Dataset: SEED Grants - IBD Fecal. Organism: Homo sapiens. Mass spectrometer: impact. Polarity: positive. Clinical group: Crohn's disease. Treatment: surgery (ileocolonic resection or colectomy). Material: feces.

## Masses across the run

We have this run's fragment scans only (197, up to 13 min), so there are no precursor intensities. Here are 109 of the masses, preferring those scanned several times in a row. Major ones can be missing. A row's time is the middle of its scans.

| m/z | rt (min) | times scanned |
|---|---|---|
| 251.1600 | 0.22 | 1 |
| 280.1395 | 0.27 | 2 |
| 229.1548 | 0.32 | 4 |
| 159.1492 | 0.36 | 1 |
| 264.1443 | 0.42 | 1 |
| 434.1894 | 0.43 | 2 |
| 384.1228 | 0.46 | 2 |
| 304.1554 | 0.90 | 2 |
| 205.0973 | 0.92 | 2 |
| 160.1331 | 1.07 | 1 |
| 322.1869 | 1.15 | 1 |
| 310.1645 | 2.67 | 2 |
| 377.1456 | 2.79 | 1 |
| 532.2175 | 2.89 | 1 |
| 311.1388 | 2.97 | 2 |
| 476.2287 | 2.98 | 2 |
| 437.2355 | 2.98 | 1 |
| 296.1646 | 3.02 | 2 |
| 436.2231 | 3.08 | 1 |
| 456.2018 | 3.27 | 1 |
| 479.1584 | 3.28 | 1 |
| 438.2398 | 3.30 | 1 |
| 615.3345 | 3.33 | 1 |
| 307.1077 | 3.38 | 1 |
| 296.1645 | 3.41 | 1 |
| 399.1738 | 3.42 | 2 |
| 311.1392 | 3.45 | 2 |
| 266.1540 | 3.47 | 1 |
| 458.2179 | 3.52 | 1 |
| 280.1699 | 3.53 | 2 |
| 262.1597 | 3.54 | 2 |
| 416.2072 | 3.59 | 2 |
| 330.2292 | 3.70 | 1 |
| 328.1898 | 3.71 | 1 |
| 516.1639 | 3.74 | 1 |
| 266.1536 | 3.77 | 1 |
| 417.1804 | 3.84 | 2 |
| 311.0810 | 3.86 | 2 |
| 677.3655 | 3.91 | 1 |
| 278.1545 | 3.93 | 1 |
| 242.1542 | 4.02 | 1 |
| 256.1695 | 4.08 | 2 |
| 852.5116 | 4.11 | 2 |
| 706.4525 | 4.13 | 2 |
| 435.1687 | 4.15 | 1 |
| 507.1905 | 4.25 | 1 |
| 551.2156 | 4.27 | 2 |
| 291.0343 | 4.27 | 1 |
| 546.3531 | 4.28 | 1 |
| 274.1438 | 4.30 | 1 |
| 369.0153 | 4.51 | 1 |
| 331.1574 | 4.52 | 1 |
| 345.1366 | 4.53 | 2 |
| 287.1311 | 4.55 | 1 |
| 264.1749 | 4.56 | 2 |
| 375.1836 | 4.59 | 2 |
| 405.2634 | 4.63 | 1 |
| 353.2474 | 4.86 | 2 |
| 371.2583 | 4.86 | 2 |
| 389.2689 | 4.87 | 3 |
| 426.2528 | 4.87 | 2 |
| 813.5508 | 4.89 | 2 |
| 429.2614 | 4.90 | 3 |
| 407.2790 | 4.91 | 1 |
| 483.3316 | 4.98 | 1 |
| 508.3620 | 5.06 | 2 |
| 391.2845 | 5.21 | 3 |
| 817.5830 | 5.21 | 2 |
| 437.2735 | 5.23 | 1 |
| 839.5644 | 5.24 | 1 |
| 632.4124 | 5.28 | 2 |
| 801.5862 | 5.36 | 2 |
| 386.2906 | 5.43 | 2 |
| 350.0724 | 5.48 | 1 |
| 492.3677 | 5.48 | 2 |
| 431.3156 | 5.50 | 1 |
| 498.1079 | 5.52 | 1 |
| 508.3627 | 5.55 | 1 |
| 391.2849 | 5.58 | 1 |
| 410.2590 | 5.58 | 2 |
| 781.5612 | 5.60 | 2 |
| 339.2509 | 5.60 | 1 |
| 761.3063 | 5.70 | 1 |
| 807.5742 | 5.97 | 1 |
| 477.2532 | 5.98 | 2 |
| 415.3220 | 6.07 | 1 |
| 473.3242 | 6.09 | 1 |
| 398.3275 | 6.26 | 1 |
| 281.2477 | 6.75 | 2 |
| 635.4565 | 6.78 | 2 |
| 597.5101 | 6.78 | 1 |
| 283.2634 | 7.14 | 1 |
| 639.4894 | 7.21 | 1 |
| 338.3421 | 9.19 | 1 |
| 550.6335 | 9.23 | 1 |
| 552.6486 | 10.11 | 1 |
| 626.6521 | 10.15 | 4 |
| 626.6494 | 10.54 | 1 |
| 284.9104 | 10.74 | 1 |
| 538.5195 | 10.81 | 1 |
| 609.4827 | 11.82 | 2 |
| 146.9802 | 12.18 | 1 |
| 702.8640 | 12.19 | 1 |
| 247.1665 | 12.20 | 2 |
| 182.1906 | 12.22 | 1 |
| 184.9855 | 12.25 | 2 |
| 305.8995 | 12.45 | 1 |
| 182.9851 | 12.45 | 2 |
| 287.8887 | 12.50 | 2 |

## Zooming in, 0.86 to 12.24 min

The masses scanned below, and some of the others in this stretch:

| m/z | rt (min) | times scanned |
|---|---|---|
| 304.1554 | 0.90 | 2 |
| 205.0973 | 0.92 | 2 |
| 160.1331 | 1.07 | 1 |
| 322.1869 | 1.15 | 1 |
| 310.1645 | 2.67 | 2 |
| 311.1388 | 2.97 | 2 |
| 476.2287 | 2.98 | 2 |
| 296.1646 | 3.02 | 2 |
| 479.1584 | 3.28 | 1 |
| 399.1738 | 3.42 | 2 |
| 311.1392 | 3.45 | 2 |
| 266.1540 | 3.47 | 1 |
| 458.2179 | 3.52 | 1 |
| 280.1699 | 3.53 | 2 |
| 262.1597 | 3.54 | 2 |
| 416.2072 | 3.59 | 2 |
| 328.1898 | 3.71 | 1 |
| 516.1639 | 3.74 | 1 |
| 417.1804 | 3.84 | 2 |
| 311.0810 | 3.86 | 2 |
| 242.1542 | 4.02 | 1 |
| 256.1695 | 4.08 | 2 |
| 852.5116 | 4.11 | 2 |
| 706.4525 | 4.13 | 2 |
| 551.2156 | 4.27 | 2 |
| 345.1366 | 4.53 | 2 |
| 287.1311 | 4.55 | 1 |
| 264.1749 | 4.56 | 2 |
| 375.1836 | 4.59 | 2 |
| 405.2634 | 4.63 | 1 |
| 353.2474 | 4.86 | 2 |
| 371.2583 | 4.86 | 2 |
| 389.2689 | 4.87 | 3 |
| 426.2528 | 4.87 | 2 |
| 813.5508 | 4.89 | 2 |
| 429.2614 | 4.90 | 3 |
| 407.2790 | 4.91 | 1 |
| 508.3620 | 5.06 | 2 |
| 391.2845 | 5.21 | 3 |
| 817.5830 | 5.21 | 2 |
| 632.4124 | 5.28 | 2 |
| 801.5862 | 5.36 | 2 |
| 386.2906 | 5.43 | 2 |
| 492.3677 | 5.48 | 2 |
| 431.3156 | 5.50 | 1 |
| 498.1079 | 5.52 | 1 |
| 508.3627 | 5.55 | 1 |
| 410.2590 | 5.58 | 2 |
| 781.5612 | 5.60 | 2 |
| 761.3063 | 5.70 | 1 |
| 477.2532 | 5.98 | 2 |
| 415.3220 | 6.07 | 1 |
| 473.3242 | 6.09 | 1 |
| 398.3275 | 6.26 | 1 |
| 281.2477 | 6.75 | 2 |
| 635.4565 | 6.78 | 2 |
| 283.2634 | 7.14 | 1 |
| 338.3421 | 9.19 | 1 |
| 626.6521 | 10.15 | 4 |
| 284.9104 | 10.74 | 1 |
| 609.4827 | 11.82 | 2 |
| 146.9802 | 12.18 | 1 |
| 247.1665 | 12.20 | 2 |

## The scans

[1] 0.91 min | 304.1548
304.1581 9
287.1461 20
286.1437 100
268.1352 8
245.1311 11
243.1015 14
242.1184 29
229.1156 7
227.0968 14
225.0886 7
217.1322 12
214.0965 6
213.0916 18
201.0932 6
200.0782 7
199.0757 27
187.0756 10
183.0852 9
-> Precursor loses H2O to 286.1437, C3H9NO2 to 213.0916.

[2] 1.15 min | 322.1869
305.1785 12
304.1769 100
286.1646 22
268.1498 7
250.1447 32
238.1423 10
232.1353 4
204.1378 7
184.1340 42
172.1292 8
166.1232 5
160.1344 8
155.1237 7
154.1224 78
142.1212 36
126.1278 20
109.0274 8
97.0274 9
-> Precursor loses H2O to 304.1769, 2 H2O to 286.1646. Fragments with one fitting formula: 154.1224 C9H16NO+, 126.1278 C8H16N+.

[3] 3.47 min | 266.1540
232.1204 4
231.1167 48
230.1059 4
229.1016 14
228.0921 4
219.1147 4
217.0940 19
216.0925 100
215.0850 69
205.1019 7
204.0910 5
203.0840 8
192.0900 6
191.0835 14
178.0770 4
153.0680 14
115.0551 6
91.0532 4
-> Ion formula probably C18H20NO+. Confidence 0.67.
Assigned peaks: 91.0532 C7H7+; 205.1019 C16H13+ (C2H7NO lost); 216.0925 C17H12+•; 231.1167 C18H15+ (H2O + NH3 lost)

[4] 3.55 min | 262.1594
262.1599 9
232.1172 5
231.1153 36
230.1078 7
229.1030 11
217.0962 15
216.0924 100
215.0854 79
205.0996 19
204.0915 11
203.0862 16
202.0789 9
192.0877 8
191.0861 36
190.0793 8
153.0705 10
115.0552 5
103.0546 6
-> Ion formula C19H20N+; adduct and structure open. Another ion of the same compound would help confirm this.

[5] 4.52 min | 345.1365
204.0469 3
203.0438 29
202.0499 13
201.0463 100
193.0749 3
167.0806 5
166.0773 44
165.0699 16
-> [M+H]+ of C19H21ClN2O2, probably De(carboxymethoxy) cetirizine acetic acid, O=C(O)CN1CCN(C(c2ccccc2)c2ccc(Cl)cc2)CC1. Confidence 0.78. Likely class: Benzene and substituted derivatives.
Possible structures for C19H21ClN2O2 [M+H]+ (probability): De(carboxymethoxy) cetirizine acetic acid, O=C(O)CN1CCN(C(c2ccccc2)c2ccc(Cl)cc2)CC1, p=78%; other, p=22%
Assigned peaks: 165.0699 C13H9+; 166.0773 C13H10+•; 201.0463 C13H10Cl+ (piece *C(c1ccccc1)c1ccc(Cl)cc1)

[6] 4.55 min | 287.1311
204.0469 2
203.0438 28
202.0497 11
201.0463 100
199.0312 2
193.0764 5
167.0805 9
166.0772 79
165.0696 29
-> [M+H]+ of C17H19ClN2, probably 1-[(4-Chlorophenyl)phenylmethyl]piperazine, Clc1ccc(C(c2ccccc2)N2CCNCC2)cc1. Confidence 0.86. Likely class: Benzene and substituted derivatives.
Possible structures for C17H19ClN2 [M+H]+ (probability): 1-[(4-Chlorophenyl)phenylmethyl]piperazine, Clc1ccc(C(c2ccccc2)N2CCNCC2)cc1, p=86%; other, p=14%
Assigned peaks: 165.0696 C13H9+; 166.0772 C13H10+•; 201.0463 C13H10Cl+ (piece *C(c1ccccc1)c1ccc(Cl)cc1)

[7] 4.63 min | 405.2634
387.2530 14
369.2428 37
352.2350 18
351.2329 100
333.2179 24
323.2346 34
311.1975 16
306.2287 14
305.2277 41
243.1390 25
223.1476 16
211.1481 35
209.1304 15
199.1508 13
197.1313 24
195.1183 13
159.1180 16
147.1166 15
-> Ion formula probably C24H37O5+. This scan alone may not settle the call.

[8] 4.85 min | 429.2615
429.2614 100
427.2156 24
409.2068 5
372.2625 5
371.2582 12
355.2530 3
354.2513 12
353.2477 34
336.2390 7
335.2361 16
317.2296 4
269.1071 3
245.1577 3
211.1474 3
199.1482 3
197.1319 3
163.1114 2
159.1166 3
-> [M+Na]+ of C24H38O5; best candidate, uncertain: 7-Ketodeoxycholic acid, CC(CCC(=O)O)C1CCC2C3C(=O)CC4CC(O)CCC4(C)C3CC(O)C12C. Confidence 0.55. Likely class: Steroids and steroid derivatives.
Possible structures for C24H38O5 [M+Na]+ (probability): 7-Ketodeoxycholic acid, CC(CCC(=O)O)C1CCC2C3C(=O)CC4CC(O)CCC4(C)C3CC(O)C12C, p=55%; CC(CCC(=O)O)C1CCC2C3C(=O)C(O)C4CC(O)CCC4(C)C3CCC12C, p=7%; CC(CCC(=O)O)C1CCC2C3C(=O)CC4CC(O)CCC4(C)C3C(O)CC12C, p=6%; other, p=32%
Assigned peaks: 159.1166 C12H15+; 163.1114 C11H15O+; 197.1319 C15H17+; 199.1482 C15H19+; 211.1474 C16H19+; 335.2361 C24H31O+; 353.2477 C24H33O2+; 371.2582 C24H35O3+; 429.2614 C24H38NaO5+ precursor

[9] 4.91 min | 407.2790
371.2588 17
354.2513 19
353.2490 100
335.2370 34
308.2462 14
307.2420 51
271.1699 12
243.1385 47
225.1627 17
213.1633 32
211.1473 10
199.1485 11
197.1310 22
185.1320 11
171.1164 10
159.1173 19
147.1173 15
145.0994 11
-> Appears at about the same time as scan 8, and together they fit one molecule, C24H38O5, as [M+Na]+ there and [M+H]+ here. Without that clue: Neutral formula C24H38O5 ([M+H]+); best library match 3-alpha-7-beta-12-keto, SMILES CC(CCC(=O)O)C1CCC2C3C(O)CC4CC(O)CCC4(C)C3CC(=O)C12C. (Lipids and lipid-like molecules > Steroids and steroid derivatives).
Assigned peaks: 147.1173 C11H15+; 159.1173 C12H15+; 171.1164 C13H15+; 185.1320 C14H17+; 199.1485 C15H19+; 211.1473 C16H19+; 213.1633 C16H21+; 307.2420 C23H31+; 335.2370 C24H31O+; 371.2588 C24H35O3+ (2 H2O lost)

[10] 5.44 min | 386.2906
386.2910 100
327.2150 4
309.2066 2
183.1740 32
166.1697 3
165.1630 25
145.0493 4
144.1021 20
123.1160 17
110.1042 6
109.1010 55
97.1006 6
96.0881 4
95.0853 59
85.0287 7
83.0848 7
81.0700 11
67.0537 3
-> C21H40NO5+; most likely C21H39NO5 as [M+H]+. No structure assigned. Confidence 0.85.
Assigned peaks: 67.0537 C5H7+; 81.0700 C6H9+; 83.0848 C6H11+; 85.0287 C4H5O2+; 95.0853 C7H11+; 97.1006 C7H13+; 109.1010 C8H13+; 123.1160 C9H15+; 144.1021 C7H14NO2+; 145.0493 C6H9O4+; 165.1630 C12H21+; 183.1740 C12H23O+; 386.2910 C21H40NO5+ precursor

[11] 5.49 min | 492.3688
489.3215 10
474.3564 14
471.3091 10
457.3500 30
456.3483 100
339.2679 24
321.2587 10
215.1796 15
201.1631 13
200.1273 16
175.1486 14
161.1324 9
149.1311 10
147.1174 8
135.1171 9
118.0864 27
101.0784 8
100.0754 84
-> Ion formula C29H50NO5+; adduct and structure open. Confidence 1.00. Likely class: Steroids and steroid derivatives.
Assigned peaks: 100.0754 C5H10NO+; 118.0864 C5H12NO2+; 135.1171 C10H15+; 147.1174 C11H15+; 161.1324 C12H17+; 175.1486 C13H19+; 200.1273 C10H18NO3+; 201.1631 C15H21+; 215.1796 C16H23+; 474.3564 C29H48NO4+ (H2O lost)

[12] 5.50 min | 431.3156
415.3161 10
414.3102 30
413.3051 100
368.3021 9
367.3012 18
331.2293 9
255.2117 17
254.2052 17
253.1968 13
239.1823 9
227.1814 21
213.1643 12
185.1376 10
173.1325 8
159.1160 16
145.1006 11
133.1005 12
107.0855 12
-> Precursor loses H2O to 413.3051. Fragments with one fitting formula: 173.1325 C13H17+, 145.1006 C11H13+, 133.1005 C10H13+, 107.0855 C8H11+.

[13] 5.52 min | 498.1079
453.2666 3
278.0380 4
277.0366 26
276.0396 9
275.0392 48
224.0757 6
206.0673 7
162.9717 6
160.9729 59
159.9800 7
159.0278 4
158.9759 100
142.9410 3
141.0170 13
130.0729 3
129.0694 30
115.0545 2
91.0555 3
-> Ion formula probably C23H26Cl2NO7+. Confidence 0.59.
Possible structures for C23H25Cl2NO7 [M+H]+ (probability): CN(OC1OC(C(=O)O)C(O)C(O)C1O)C1CCC(c2ccc(Cl)c(Cl)c2)c2ccccc21, p=9%; CON(C1CCC(c2ccc(Cl)c(Cl)c2)c2ccccc21)C1OC(C(=O)O)C(O)C(O)C1O (in silico), p=7%; other, p=84%
Assigned peaks: 129.0694 C10H9+; 158.9759 C7H5Cl2+; 162.9717 C6H5Cl2O+; 224.0757 C7H14NO7+; 275.0392 C16H13Cl2+

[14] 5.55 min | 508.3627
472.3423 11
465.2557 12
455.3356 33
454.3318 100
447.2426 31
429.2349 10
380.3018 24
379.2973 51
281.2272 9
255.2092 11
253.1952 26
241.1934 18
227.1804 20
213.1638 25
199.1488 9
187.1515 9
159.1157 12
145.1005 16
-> C29H50NO6+; most likely C29H49NO6 as [M+H]+. No structure assigned.

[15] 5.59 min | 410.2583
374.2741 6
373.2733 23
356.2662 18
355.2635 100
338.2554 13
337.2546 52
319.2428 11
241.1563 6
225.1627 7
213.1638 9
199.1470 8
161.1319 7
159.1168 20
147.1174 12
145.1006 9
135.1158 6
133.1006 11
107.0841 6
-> Fragments with one fitting formula: 161.1319 C12H17+, 159.1168 C12H15+, 145.1006 C11H13+, 133.1006 C10H13+.

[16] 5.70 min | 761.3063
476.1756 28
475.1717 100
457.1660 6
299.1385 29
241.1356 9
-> C39H45N4O12+; most likely C39H44N4O12 as [M+H]+. No structure assigned. Confidence 0.89. Likely class: Tetrapyrroles and derivatives.
Possible structures for C39H44N4O12 [M+H]+ (probability): Bilirubin glucuronide, C=CC1=C(C)C(=Cc2[nH]c(Cc3[nH]c(C=C4NC(=O)C(C)=C4C=C)c(C)c3CCC(=O)O)c(CCC(=O)OC3OC(C(=O)O)C(O)C(O)C3O)c2C)NC1=O, p=22%; mono(glucosyluronic acid)bilirubin, C=CC1=C(C)C(=Cc2[nH]c(Cc3[nH]c(C=C4NC(=O)C(C)=C4C=C)c(C)c3CCC(=O)OC3OC(C(=O)O)C(O)C(O)C3O)c(CCC(=O)O)c2C)NC1=O, p=13%; C=CC1=C(C)C(=Cc2[nH]c(Cc3[nH]c(C=C4NC(=O)C(C)=C4C=C)c(C)c3CCC(=O)O)c(CCC(=O)OC3C(O)OC(C(=O)O)C(O)C3O)c2C)NC1=O, p=12%; C=CC1=C(C)C(=Cc2[nH]c(Cc3[nH]c(C=C4NC(=O)C(C)=C4C=C)c(C)c3CCC(=O)OC3C(O)C(O)OC(C(=O)O)C3O)c(CCC(=O)O)c2C)NC1=O, p=4%; C=CC1=C(C)C(=Cc2[nH]c(Cc3[nH]c(C=C4NC(=O)C(C)=C4C=C)c(C)c3CCC(=O)O)c(CCC(=O)OC3C(O)C(O)OC(C(=O)O)C3O)c2C)NC1=O, p=3%; other, p=46%
Assigned peaks: 299.1385 C17H19N2O3+; 475.1717 C23H27N2O9+

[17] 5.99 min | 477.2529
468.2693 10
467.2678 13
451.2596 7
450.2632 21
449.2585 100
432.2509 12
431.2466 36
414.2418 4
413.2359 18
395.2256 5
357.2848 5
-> Tentative formulas, best first: C24H37N4O4S+, score 0.21. Precursor loses CH2O2 to 431.2466, CH2O2 + H2O to 413.2359.

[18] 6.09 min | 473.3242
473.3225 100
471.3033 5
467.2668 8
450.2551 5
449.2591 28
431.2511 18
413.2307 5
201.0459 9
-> Ion formula probably C27H46NaO5+. This scan alone may not settle the call.

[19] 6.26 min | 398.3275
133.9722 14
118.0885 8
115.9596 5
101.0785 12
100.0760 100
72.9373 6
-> Tentative formulas, best first: C23H44NO4+, score 0.43. Fragments with one fitting formula: 100.0760 C5H10NO+.

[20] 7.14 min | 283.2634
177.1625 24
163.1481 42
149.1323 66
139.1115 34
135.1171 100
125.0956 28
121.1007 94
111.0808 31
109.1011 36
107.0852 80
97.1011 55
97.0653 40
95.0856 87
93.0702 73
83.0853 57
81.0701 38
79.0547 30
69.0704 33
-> C18H35O2+; most likely C18H34O2 as [M+H]+. No structure assigned. Confidence 0.86. Likely class: Fatty Acyls.
Assigned peaks: 69.0704 C5H9+; 79.0547 C6H7+; 81.0701 C6H9+; 83.0853 C6H11+; 93.0702 C7H9+; 95.0856 C7H11+; 97.0653 C6H9O+; 97.1011 C7H13+; 107.0852 C8H11+; 109.1011 C8H13+; 111.0808 C7H11O+; 121.1007 C9H13+; 125.0956 C8H13O+; 135.1171 C10H15+; 139.1115 C9H15O+; 149.1323 C11H17+

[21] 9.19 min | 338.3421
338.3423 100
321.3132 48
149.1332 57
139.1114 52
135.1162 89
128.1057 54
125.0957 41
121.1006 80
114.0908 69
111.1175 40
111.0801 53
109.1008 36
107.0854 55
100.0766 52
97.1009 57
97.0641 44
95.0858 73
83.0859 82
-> C22H44NO+; most likely C22H43NO as [M+H]+. No structure assigned. Confidence 0.96. Likely class: Fatty Acyls.
Assigned peaks: 83.0859 C6H11+; 95.0858 C7H11+; 97.0641 C6H9O+; 97.1009 C7H13+; 107.0854 C8H11+; 109.1008 C8H13+; 111.0801 C7H11O+; 111.1175 C8H15+; 114.0908 C6H12NO+; 121.1006 C9H13+; 125.0957 C8H13O+; 135.1162 C10H15+; 139.1114 C9H15O+; 149.1332 C11H17+; 338.3423 C22H44NO+ precursor

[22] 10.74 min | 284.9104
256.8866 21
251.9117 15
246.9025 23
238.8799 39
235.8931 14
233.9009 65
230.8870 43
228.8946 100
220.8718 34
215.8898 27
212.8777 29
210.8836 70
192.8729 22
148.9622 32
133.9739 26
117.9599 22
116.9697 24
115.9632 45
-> Likely inorganic or metal-containing ion. Confidence 0.80.

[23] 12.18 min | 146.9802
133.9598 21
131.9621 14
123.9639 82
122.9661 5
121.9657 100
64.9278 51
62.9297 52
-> Likely inorganic or metal-containing ion. Confidence 0.80.

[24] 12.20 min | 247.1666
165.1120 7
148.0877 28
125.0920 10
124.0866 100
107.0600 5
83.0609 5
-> Ion formula probably C12H19N6+. Confidence 0.74.
Assigned peaks: 83.0609 C4H7N2+; 107.0600 C6H7N2+; 124.0866 C6H10N3+; 148.0877 C8H10N3+ (C4H9N3 lost)

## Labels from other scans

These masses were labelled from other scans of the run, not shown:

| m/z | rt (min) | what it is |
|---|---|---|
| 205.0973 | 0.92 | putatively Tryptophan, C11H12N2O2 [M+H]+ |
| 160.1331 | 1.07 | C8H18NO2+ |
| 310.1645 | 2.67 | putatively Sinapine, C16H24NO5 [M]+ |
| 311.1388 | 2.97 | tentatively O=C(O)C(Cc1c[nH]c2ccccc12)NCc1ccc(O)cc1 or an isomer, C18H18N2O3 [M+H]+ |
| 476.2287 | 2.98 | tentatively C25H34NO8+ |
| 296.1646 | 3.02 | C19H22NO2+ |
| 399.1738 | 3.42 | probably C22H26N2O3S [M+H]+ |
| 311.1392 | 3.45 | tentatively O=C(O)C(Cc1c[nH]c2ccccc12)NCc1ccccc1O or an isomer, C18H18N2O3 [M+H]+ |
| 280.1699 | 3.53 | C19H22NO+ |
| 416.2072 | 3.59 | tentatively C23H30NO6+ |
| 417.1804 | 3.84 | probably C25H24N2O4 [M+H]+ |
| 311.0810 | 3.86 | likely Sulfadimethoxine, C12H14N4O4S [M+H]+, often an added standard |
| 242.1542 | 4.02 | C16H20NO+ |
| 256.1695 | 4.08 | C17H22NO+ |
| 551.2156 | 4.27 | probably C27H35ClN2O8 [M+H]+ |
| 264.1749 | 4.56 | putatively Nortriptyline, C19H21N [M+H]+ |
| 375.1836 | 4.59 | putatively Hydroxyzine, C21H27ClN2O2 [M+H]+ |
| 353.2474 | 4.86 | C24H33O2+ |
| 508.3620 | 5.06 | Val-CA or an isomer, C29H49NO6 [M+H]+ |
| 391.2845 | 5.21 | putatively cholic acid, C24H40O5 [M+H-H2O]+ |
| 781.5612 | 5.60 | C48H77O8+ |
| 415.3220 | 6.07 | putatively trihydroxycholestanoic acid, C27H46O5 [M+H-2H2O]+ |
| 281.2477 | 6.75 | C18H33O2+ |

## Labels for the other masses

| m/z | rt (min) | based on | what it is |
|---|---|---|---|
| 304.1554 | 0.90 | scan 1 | unlabelled |
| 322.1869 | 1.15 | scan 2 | unlabelled |
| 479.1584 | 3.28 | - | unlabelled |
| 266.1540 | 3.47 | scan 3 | tentatively C18H20NO+ |
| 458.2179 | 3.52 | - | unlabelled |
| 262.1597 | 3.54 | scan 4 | probably C19H20N+ |
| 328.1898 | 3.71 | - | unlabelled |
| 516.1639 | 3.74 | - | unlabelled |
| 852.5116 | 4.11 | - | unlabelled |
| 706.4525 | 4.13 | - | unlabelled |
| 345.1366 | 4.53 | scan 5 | likely De(carboxymethoxy) cetirizine acetic acid, C19H21ClN2O2 [M+H]+ |
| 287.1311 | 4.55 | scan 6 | likely 1-[(4-Chlorophenyl)phenylmethyl]piperazine, C17H19ClN2 [M+H]+ |
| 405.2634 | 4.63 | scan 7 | tentatively C24H37O5+ |
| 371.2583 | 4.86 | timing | probably [M+H-2H2O]+ of the molecule that gives 407.2790 (putatively 3-alpha-7-beta-12-keto) |
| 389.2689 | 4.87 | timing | probably [M+H-H2O]+ of the molecule that gives 407.2790 (putatively 3-alpha-7-beta-12-keto) |
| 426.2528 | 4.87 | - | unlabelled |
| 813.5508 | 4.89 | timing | probably [2M+H]+ of the molecule that gives 407.2790 (putatively 3-alpha-7-beta-12-keto) |
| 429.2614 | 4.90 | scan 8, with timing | tentatively 7-Ketodeoxycholic acid, C24H38O5 [M+Na]+, though it may just be [M+Na]+ of the molecule that gives 407.2790 (putatively 3-alpha-7-beta-12-keto) |
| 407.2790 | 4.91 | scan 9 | putatively 3-alpha-7-beta-12-keto, C24H38O5 [M+H]+ |
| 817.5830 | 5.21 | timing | probably [2M+H]+ of the molecule that gives 391.2845 (putatively cholic acid) |
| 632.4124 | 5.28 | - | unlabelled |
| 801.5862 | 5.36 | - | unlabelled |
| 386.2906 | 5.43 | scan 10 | probably C21H39NO5 [M+H]+ |
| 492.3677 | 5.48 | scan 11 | C29H50NO5+ |
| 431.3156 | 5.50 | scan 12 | unlabelled |
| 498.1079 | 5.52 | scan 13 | tentatively C23H26Cl2NO7+ |
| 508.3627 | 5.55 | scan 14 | probably C29H49NO6 [M+H]+ |
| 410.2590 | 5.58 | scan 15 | unlabelled |
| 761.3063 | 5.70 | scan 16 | probably C39H44N4O12 [M+H]+ |
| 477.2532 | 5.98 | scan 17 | unlabelled |
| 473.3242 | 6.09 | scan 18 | tentatively C27H46NaO5+ |
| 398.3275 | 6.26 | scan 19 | unlabelled |
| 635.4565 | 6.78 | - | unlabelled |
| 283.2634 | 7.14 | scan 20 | probably C18H34O2 [M+H]+ |
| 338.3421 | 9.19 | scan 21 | probably C22H43NO [M+H]+ |
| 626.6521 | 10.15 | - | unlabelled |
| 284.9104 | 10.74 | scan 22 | probably an inorganic or metal-containing ion |
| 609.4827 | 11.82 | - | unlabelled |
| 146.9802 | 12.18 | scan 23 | probably an inorganic or metal-containing ion |
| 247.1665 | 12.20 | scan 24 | tentatively C12H19N6+ |

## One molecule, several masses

- At 4.91 min, 4 masses probably come from one molecule, putatively 3-alpha-7-beta-12-keto (C24H38O5): 407.2790 [M+H]+, 389.2689 [M+H-H2O]+, 371.2583 [M+H-2H2O]+ and 813.5508 [2M+H]+.
- At 5.21 min, 2 masses probably come from one molecule, putatively cholic acid (C24H40O5): 391.2845 [M+H-H2O]+ and 817.5830 [2M+H]+.